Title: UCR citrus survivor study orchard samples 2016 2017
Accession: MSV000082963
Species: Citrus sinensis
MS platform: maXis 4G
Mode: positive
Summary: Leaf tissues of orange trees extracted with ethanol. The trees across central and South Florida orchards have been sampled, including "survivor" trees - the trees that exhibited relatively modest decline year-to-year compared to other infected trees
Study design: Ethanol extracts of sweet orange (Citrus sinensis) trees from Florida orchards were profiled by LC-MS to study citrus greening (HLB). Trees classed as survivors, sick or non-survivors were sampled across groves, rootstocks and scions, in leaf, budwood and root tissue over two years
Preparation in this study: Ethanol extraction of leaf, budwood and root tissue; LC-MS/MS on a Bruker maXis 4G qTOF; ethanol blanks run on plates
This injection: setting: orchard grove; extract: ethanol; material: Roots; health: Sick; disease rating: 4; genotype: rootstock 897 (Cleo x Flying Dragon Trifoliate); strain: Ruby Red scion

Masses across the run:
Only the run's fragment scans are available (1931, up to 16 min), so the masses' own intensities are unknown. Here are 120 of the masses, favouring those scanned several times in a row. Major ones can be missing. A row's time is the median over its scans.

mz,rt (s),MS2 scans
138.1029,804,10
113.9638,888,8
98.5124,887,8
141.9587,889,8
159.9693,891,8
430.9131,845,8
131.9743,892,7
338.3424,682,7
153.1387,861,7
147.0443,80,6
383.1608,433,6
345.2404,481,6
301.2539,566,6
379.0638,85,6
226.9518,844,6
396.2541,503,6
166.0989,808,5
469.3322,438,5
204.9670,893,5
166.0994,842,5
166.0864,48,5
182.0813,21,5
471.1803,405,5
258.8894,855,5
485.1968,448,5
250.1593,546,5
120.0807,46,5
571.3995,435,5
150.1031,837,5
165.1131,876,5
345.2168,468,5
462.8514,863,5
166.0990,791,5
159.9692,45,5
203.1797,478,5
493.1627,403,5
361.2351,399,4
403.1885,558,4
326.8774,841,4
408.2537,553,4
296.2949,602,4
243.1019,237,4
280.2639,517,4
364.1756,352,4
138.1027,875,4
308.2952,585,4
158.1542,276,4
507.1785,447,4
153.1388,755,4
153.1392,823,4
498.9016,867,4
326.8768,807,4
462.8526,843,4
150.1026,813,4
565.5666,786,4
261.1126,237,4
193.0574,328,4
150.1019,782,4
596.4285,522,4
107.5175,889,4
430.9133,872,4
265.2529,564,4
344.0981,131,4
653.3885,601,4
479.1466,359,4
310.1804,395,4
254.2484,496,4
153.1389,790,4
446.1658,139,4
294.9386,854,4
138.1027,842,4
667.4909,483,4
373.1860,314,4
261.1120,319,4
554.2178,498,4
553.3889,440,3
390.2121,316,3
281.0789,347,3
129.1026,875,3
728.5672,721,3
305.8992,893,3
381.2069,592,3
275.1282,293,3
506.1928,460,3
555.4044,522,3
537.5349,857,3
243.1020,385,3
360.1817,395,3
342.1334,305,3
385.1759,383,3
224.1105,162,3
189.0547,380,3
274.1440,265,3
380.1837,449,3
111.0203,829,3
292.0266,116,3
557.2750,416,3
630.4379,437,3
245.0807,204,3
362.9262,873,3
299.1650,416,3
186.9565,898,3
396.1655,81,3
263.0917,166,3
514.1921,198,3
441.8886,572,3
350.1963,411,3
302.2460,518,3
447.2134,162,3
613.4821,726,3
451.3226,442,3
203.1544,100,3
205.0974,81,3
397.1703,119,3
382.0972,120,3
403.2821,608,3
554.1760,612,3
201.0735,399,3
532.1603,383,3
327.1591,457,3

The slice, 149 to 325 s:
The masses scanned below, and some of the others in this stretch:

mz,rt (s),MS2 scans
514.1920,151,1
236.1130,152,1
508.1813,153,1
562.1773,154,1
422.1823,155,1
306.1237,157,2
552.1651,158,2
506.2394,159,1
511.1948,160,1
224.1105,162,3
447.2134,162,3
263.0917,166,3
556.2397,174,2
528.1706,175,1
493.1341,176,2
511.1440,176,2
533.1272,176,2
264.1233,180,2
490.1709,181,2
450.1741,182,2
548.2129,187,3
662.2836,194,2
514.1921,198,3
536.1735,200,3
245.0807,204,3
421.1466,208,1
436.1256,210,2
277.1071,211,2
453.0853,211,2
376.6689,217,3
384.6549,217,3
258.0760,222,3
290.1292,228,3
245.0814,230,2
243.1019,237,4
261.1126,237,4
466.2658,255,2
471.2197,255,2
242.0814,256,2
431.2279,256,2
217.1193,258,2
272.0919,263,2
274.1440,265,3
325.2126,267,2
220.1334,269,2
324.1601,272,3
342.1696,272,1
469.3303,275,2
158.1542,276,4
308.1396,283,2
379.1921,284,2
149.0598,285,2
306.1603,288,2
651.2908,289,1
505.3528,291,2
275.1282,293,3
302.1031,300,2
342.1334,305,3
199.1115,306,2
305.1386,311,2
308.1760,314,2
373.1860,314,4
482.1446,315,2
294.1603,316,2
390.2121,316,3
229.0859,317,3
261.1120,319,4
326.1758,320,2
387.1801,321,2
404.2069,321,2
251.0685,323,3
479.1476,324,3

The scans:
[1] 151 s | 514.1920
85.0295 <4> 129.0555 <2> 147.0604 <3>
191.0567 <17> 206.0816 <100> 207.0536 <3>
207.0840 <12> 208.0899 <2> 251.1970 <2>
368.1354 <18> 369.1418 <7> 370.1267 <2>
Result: Likely formula C23H31NO12 ([M+H]+, ion C23H32NO12+). Class: Quinolines and derivatives.
Structure candidates for C23H31NO12 [M+H]+, most likely first:
- COc1cc(=O)n(C)c2c(OC3OC(COC4OC(C)C(O)C(O)C4O)C(O)C(O)C3O)cccc12 (in silico) 14%
- something else 86%
Peak formulas, by exact mass:
- 206.0816 C11H12NO3+
- 368.1354 C17H22NO8+

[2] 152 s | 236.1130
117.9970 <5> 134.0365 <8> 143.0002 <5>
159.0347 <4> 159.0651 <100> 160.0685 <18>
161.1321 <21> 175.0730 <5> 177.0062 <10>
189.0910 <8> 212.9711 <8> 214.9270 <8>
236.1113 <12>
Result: Tentatively triacetin, CC(=O)OCC(COC(C)=O)OC(C)=O (C9H14O6, [M+NH4]+).
Structure candidates for C9H14O6 [M+NH4]+, most likely first:
- triacetin, CC(=O)OCC(COC(C)=O)OC(C)=O 51%
- 1,1-diacetyloxypropan-2-yl acetate, CC(=O)OC(C)C(OC(C)=O)OC(C)=O 6%
- [2-acetyloxy-2-(2-oxopropoxy)ethyl] acetate, CC(=O)COC(COC(C)=O)OC(C)=O 3%
- something else 40%
Peak formulas, by exact mass:
- 159.0651 C7H11O4+
- 236.1113 C9H18NO6+ (precursor)

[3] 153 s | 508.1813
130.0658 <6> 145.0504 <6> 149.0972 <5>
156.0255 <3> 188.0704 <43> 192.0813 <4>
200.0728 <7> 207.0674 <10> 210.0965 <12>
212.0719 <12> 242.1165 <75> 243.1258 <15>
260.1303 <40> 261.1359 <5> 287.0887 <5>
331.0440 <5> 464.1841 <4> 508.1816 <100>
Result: Likely formula C24H29NO11 ([M+H]+, ion C24H30NO11+).

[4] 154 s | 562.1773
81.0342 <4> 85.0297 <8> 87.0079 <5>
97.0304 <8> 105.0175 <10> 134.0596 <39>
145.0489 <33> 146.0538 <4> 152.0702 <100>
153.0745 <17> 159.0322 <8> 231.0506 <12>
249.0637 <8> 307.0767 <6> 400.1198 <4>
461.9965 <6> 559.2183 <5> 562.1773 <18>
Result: Likely formula C23H31NO15 ([M+H]+, ion C23H32NO15+).
Peak formulas, by exact mass:
- 81.0342 C5H5O+
- 87.0079 C3H3O3+
- 105.0175 C3H5O4+
- 134.0596 C8H8NO+
- 145.0489 C6H9O4+
- 152.0702 C8H10NO2+
- 231.0506 C9H11O7+
- 562.1773 C23H32NO15+ (precursor)

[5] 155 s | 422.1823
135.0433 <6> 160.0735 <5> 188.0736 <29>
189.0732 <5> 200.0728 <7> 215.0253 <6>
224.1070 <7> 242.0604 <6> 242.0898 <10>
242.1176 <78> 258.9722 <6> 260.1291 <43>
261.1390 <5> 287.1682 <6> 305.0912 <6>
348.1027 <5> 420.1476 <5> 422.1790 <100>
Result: Likely formula C21H27NO8 ([M+H]+, ion C21H28NO8+). Class: Quinolines and derivatives. A better scan would help confirm this.
Peak formulas, by exact mass:
- 135.0433 C8H7O2+
- 224.1070 C15H14NO+
- 242.1176 C15H16NO2+
- 260.1291 C15H18NO3+
- 422.1790 C21H28NO8+ (precursor)

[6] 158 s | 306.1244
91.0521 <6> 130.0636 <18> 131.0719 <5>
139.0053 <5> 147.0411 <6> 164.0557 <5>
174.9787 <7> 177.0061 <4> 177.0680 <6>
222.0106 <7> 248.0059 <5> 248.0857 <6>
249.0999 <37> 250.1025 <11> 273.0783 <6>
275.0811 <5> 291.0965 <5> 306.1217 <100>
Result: Precursor loses CH5N to 275.0811.

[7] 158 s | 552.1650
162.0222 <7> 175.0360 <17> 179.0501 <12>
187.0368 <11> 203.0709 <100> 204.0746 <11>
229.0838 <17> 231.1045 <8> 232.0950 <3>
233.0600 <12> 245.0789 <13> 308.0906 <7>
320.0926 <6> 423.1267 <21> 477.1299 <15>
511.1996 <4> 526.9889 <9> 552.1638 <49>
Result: Likely formula C24H29N3O10S ([M+H]+, ion C24H30N3O10S+). Class: Carboxylic acids and derivatives.
Structure candidates for C24H29N3O10S [M+H]+, most likely first:
- CC1(C)Oc2ccc3ccc(=O)oc3c2C(SCC(NC(=O)CCC(N)C(=O)O)C(=O)NCC(=O)O)C1O (in silico) 16%
- something else 84%
Peak formulas, by exact mass:
- 162.0222 C5H8NO3S+
- 175.0360 C5H7N2O5+
- 179.0501 C13H7O+
- 203.0709 C12H11O3+
- 245.0789 C12H11N3O3+•
- 308.0906 C10H18N3O6S+
- 552.1638 C24H30N3O10S+ (precursor)

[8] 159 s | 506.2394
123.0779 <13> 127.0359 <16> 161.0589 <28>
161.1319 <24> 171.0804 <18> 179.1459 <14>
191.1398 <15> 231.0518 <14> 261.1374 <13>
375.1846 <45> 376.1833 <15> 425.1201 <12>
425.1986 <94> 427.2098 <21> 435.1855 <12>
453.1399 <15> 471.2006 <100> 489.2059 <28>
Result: Best ion formula, uncertain: C26H36NO9+.

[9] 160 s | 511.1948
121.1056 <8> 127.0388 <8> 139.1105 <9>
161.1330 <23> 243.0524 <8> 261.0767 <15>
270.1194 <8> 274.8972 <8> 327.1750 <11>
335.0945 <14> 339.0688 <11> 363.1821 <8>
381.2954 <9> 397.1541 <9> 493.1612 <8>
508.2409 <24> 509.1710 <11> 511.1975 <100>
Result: Best ion formula, uncertain: C26H32NaO9+. A better scan would help confirm this.

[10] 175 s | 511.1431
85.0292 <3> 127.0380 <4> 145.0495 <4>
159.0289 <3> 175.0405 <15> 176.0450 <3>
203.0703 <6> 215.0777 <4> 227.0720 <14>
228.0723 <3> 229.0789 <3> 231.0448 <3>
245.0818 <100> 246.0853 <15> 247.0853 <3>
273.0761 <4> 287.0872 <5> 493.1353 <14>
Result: The ion is C23H27O13+. Class: Coumarins and derivatives.
Peak formulas, by exact mass:
- 203.0703 C12H11O3+
- 245.0818 C14H13O4+
- 273.0761 C15H13O5+
- 493.1353 C23H25O12+

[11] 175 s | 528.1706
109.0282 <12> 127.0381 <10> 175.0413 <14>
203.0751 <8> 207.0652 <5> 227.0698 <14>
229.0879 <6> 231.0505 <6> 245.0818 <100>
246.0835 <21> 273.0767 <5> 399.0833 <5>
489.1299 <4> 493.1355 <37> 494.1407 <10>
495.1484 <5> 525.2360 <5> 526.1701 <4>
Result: Likely formula C23H26O13 ([M+NH4]+, ion C23H30NO13+). Class: Coumarins and derivatives.
Structure candidates for C23H26O13 [M+NH4]+, most likely first:
- CC1(C)Oc2ccc3ccc(=O)oc3c2C(O)C1OC1OC(COC(=O)CC(=O)O)C(O)C(O)C1O (in silico) 16%
- something else 84%
Peak formulas, by exact mass:
- 109.0282 C6H5O2+
- 127.0381 C6H7O3+
- 207.0652 C11H11O4+
- 227.0698 C14H11O3+
- 231.0505 C9H11O7+
- 245.0818 C14H13O4+
- 273.0767 C15H13O5+
- 493.1355 C23H25O12+

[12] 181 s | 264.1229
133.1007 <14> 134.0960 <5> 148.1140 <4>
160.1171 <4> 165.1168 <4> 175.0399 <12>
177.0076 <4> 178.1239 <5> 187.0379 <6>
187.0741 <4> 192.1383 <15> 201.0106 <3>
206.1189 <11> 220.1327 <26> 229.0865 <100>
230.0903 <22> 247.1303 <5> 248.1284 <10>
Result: Best ion formula, uncertain: C14H18NO4+.
Peak formulas, by exact mass:
- 133.1007 C10H13+
- 134.0960 C9H12N+
- 175.0399 C10H7O3+
- 192.1383 C12H18NO+
- 220.1327 C13H18NO2+
- 229.0865 C14H13O3+

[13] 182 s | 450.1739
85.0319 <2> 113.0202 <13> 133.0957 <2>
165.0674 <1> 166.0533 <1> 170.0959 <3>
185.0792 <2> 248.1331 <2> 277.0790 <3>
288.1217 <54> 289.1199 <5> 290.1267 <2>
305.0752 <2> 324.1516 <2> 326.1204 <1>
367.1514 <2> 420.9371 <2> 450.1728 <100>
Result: Likely formula C20H29NO9 ([M+Na]+, ion C20H29NNaO9+).
Peak formulas, by exact mass:
- 113.0202 C3H6NaO3+
- 170.0959 C12H12N+
- 288.1217 C14H19NNaO4+
- 450.1728 C20H29NNaO9+ (precursor)

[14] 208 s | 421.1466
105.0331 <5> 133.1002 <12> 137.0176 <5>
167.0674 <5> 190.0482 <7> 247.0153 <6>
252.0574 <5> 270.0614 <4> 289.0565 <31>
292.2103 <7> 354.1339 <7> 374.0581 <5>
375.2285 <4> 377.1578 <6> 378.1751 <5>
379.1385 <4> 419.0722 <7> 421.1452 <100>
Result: Precursor loses CO2 to 377.1578.

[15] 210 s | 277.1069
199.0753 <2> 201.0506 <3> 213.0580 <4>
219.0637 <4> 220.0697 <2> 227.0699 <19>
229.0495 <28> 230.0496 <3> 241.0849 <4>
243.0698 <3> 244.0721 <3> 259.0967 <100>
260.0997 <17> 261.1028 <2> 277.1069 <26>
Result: Likely formula C15H16O5 ([M+H]+, ion C15H17O5+). Class: Coumarins and derivatives.
Peak formulas, by exact mass:
- 227.0699 C14H11O3+
- 229.0495 C13H9O4+
- 259.0967 C15H15O4+
- 277.1069 C15H17O5+ (precursor)

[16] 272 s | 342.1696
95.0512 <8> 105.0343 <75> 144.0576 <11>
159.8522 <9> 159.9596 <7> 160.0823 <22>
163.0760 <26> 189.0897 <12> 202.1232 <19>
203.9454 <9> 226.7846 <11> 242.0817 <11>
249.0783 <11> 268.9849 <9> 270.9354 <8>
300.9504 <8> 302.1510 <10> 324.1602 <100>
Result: The ion is C20H24NO4+.
Peak formulas, by exact mass:
- 105.0343 C7H5O+
- 144.0576 C10H8O+•
- 163.0760 C10H11O2+
- 202.1232 C13H16NO+
- 242.0817 C14H12NO3+
- 302.1510 C18H22O4+•
- 324.1602 C20H22NO3+

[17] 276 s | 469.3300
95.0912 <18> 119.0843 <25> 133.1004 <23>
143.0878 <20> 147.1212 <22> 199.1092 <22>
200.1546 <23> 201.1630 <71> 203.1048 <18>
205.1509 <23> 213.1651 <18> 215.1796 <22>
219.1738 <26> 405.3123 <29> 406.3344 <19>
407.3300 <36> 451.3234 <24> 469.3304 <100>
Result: The ion is C30H45O4+. A better scan would help confirm this.

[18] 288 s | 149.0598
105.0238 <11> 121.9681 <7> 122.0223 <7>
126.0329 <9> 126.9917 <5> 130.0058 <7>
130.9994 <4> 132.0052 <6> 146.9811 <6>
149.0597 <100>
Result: Best ion formula, uncertain: C9H9O2+.

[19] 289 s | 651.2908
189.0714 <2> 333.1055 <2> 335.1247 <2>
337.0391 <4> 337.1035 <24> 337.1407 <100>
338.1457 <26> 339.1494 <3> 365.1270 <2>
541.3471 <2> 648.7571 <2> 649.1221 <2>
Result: The ion is C38H44NaO8+.
Peak formulas, by exact mass:
- 337.1407 C19H22NaO4+

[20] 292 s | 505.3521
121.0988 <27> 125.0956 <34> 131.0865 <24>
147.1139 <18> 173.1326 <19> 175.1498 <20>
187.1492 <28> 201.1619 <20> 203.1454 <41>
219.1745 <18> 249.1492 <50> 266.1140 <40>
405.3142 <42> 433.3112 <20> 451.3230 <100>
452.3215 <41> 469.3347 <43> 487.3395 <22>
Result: The ion is C30H49O6+.

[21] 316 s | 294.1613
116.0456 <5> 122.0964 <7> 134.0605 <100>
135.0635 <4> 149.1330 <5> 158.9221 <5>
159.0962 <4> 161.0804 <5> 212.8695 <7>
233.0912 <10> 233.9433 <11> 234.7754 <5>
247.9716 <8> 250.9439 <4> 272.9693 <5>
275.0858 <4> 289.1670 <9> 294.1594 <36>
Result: Likely formula C18H19N3O ([M+H]+, ion C18H20N3O+). A better scan would help confirm this.
Structure candidates for C18H19N3O [M+H]+, most likely first:
- N-[2-(1H-indol-3-yl)ethyl]-2-(methylamino)benzamide, CNc1ccccc1C(=O)NCCc1c[nH]c2ccccc12 25%
- N-[2-(1H-indol-2-yl)ethyl]-2-(methylamino)benzamide, CNc1ccccc1C(=O)NCCc1cc2ccccc2[nH]1 4%
- something else 71%
Peak formulas, by exact mass:
- 122.0964 C8H12N+
- 134.0605 C8H8NO+
- 294.1594 C18H20N3O+ (precursor)

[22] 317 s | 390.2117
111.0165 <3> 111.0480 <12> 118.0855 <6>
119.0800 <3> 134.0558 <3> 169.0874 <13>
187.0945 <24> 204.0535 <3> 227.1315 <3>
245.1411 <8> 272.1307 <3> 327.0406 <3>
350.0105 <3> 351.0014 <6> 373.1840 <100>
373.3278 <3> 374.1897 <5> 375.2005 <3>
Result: Best ion formula, uncertain: C18H32NO8+. A better scan would help confirm this.

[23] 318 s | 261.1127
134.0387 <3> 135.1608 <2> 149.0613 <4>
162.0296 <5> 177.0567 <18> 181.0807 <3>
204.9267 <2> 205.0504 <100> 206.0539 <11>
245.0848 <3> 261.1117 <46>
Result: Likely formula C15H16O4 ([M+H]+, ion C15H17O4+). A better scan would help confirm this.
Peak formulas, by exact mass:
- 205.0504 C11H9O4+
- 261.1117 C15H17O4+ (precursor)

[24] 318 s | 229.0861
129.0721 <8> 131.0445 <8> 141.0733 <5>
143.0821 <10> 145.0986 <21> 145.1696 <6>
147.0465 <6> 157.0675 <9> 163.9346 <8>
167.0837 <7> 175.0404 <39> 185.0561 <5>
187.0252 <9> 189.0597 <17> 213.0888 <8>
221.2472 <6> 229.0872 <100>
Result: The ion is C14H13O3+. A better scan would help confirm this.

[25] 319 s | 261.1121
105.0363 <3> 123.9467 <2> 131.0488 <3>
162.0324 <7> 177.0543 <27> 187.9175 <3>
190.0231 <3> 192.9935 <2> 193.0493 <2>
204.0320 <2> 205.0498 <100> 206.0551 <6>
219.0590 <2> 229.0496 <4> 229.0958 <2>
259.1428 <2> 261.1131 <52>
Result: Likely formula C15H16O4 ([M+H]+, ion C15H17O4+). A better scan would help confirm this.
Peak formulas, by exact mass:
- 177.0543 C10H9O3+
- 205.0498 C11H9O4+
- 261.1131 C15H17O4+ (precursor)

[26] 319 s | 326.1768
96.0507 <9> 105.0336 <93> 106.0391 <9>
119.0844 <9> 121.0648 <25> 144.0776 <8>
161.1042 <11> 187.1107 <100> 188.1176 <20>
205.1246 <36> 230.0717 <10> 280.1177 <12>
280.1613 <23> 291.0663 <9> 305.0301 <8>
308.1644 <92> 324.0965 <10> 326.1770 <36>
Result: Likely formula C20H23NO3 ([M+H]+, ion C20H24NO3+). A better scan would help confirm this.
Peak formulas, by exact mass:
- 105.0336 C7H5O+
- 121.0648 C8H9O+
- 308.1644 C20H22NO2+
- 326.1770 C20H24NO3+ (precursor)

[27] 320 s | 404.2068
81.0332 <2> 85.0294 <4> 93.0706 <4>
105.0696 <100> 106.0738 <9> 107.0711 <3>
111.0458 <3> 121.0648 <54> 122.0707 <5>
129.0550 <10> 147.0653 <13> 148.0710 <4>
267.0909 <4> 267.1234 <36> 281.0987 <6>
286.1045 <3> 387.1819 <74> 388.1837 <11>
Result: Likely formula C22H26O6 ([M+NH4]+, ion C22H30NO6+).
Structure candidates for C22H26O6 [M+NH4]+, most likely first:
- Cc1ccc(C2OC3COC(c4ccc(C)cc4)OC3C(C(O)CO)O2)cc1 47%
- Cc1cccc(C2OC3COC(c4cccc(C)c4)OC3C(C(O)CO)O2)c1 6%
- Cc1ccccc1C1OC2COC(c3ccccc3C)OC2C(C(O)CO)O1 5%
- Cc1ccc(C2OCC(C3OC(c4ccc(C)cc4)OC3C(O)CO)O2)cc1 4%
- something else 38%
Peak formulas, by exact mass:
- 105.0696 C8H9+
- 121.0648 C8H9O+
- 129.0550 C6H9O3+
- 147.0653 C6H11O4+
- 267.1234 C14H19O5+
- 387.1819 C22H27O6+

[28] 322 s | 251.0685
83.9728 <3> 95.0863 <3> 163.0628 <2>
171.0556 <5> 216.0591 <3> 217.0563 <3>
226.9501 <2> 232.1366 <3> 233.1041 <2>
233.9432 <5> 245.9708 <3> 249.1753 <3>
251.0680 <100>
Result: Best ion formula, uncertain: C14H12NaO3+. A better scan would help confirm this.

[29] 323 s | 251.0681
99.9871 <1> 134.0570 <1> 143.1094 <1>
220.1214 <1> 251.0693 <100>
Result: Best ion formula, uncertain: C14H12NaO3+. A better scan would help confirm this.

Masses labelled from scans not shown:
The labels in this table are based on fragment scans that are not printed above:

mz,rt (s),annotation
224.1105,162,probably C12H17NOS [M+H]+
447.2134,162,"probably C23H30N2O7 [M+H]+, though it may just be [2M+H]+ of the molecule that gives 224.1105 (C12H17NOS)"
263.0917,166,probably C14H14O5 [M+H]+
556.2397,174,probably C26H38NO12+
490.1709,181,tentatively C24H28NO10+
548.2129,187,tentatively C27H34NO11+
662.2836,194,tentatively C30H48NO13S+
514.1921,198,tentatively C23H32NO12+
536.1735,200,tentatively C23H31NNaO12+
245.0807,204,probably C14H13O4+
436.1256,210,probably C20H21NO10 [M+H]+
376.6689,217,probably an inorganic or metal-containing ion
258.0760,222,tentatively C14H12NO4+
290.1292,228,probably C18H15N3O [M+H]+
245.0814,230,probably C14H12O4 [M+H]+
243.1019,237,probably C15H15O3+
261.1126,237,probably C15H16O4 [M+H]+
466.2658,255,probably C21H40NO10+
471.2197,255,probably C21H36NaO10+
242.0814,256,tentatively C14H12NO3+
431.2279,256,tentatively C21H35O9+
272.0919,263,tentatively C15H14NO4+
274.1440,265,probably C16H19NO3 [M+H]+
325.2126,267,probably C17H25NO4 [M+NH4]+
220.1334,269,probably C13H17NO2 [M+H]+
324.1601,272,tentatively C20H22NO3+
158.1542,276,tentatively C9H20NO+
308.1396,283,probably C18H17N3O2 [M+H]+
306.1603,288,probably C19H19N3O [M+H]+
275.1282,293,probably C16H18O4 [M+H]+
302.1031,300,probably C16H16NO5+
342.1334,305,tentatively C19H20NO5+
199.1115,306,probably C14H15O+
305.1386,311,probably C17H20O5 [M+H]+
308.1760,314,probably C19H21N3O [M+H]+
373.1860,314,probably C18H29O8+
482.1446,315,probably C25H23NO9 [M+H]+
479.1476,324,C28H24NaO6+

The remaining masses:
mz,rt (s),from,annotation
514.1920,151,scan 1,probably C23H31NO12 [M+H]+
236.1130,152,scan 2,"tentatively triacetin, C9H14O6 [M+NH4]+"
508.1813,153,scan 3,probably C24H29NO11 [M+H]+
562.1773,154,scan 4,probably C23H31NO15 [M+H]+
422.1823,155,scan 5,probably C21H27NO8 [M+H]+
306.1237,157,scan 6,unknown
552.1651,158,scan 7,probably C24H29N3O10S [M+H]+
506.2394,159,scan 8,tentatively C26H36NO9+
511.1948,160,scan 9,tentatively C26H32NaO9+
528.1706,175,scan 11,probably C23H26O13 [M+NH4]+
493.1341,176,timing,probably [M+H-H2O]+ of the molecule that gives 528.1706 (C23H26O13)
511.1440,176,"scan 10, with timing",probably [M+H]+ of the molecule that gives 528.1706 (C23H26O13)
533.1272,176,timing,probably [M+Na]+ of the molecule that gives 528.1706 (C23H26O13)
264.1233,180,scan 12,tentatively C14H18NO4+
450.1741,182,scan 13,probably C20H29NO9 [M+Na]+
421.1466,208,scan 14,unknown
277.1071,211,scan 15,probably C15H16O5 [M+H]+
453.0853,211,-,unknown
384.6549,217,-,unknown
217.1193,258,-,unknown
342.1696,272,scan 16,C20H24NO4+
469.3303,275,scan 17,probably C30H45O4+
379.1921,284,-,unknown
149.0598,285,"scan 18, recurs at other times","tentatively C9H9O2+ (perhaps background, or a peak's tail)"
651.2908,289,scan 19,C38H44NaO8+
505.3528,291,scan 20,probably C30H49O6+
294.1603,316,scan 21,probably C18H19N3O [M+H]+
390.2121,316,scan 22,tentatively C18H32NO8+
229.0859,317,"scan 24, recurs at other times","probably C14H13O3+ (perhaps background, or a peak's tail)"
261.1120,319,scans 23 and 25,probably C15H16O4 [M+H]+
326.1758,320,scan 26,probably C20H23NO3 [M+H]+
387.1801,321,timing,probably [M+H]+ of the molecule that gives 404.2069 (C22H26O6)
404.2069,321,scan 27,probably C22H26O6 [M+NH4]+
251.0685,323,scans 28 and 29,tentatively C14H12NaO3+

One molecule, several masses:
- At 175 s, 4 masses probably come from one molecule, C23H26O13: 528.1706 [M+NH4]+, 511.1440 [M+H]+, 533.1272 [M+Na]+ and 493.1341 [M+H-H2O]+.
- At 321 s, 2 masses probably come from one molecule, C22H26O6: 404.2069 [M+NH4]+ and 387.1801 [M+H]+.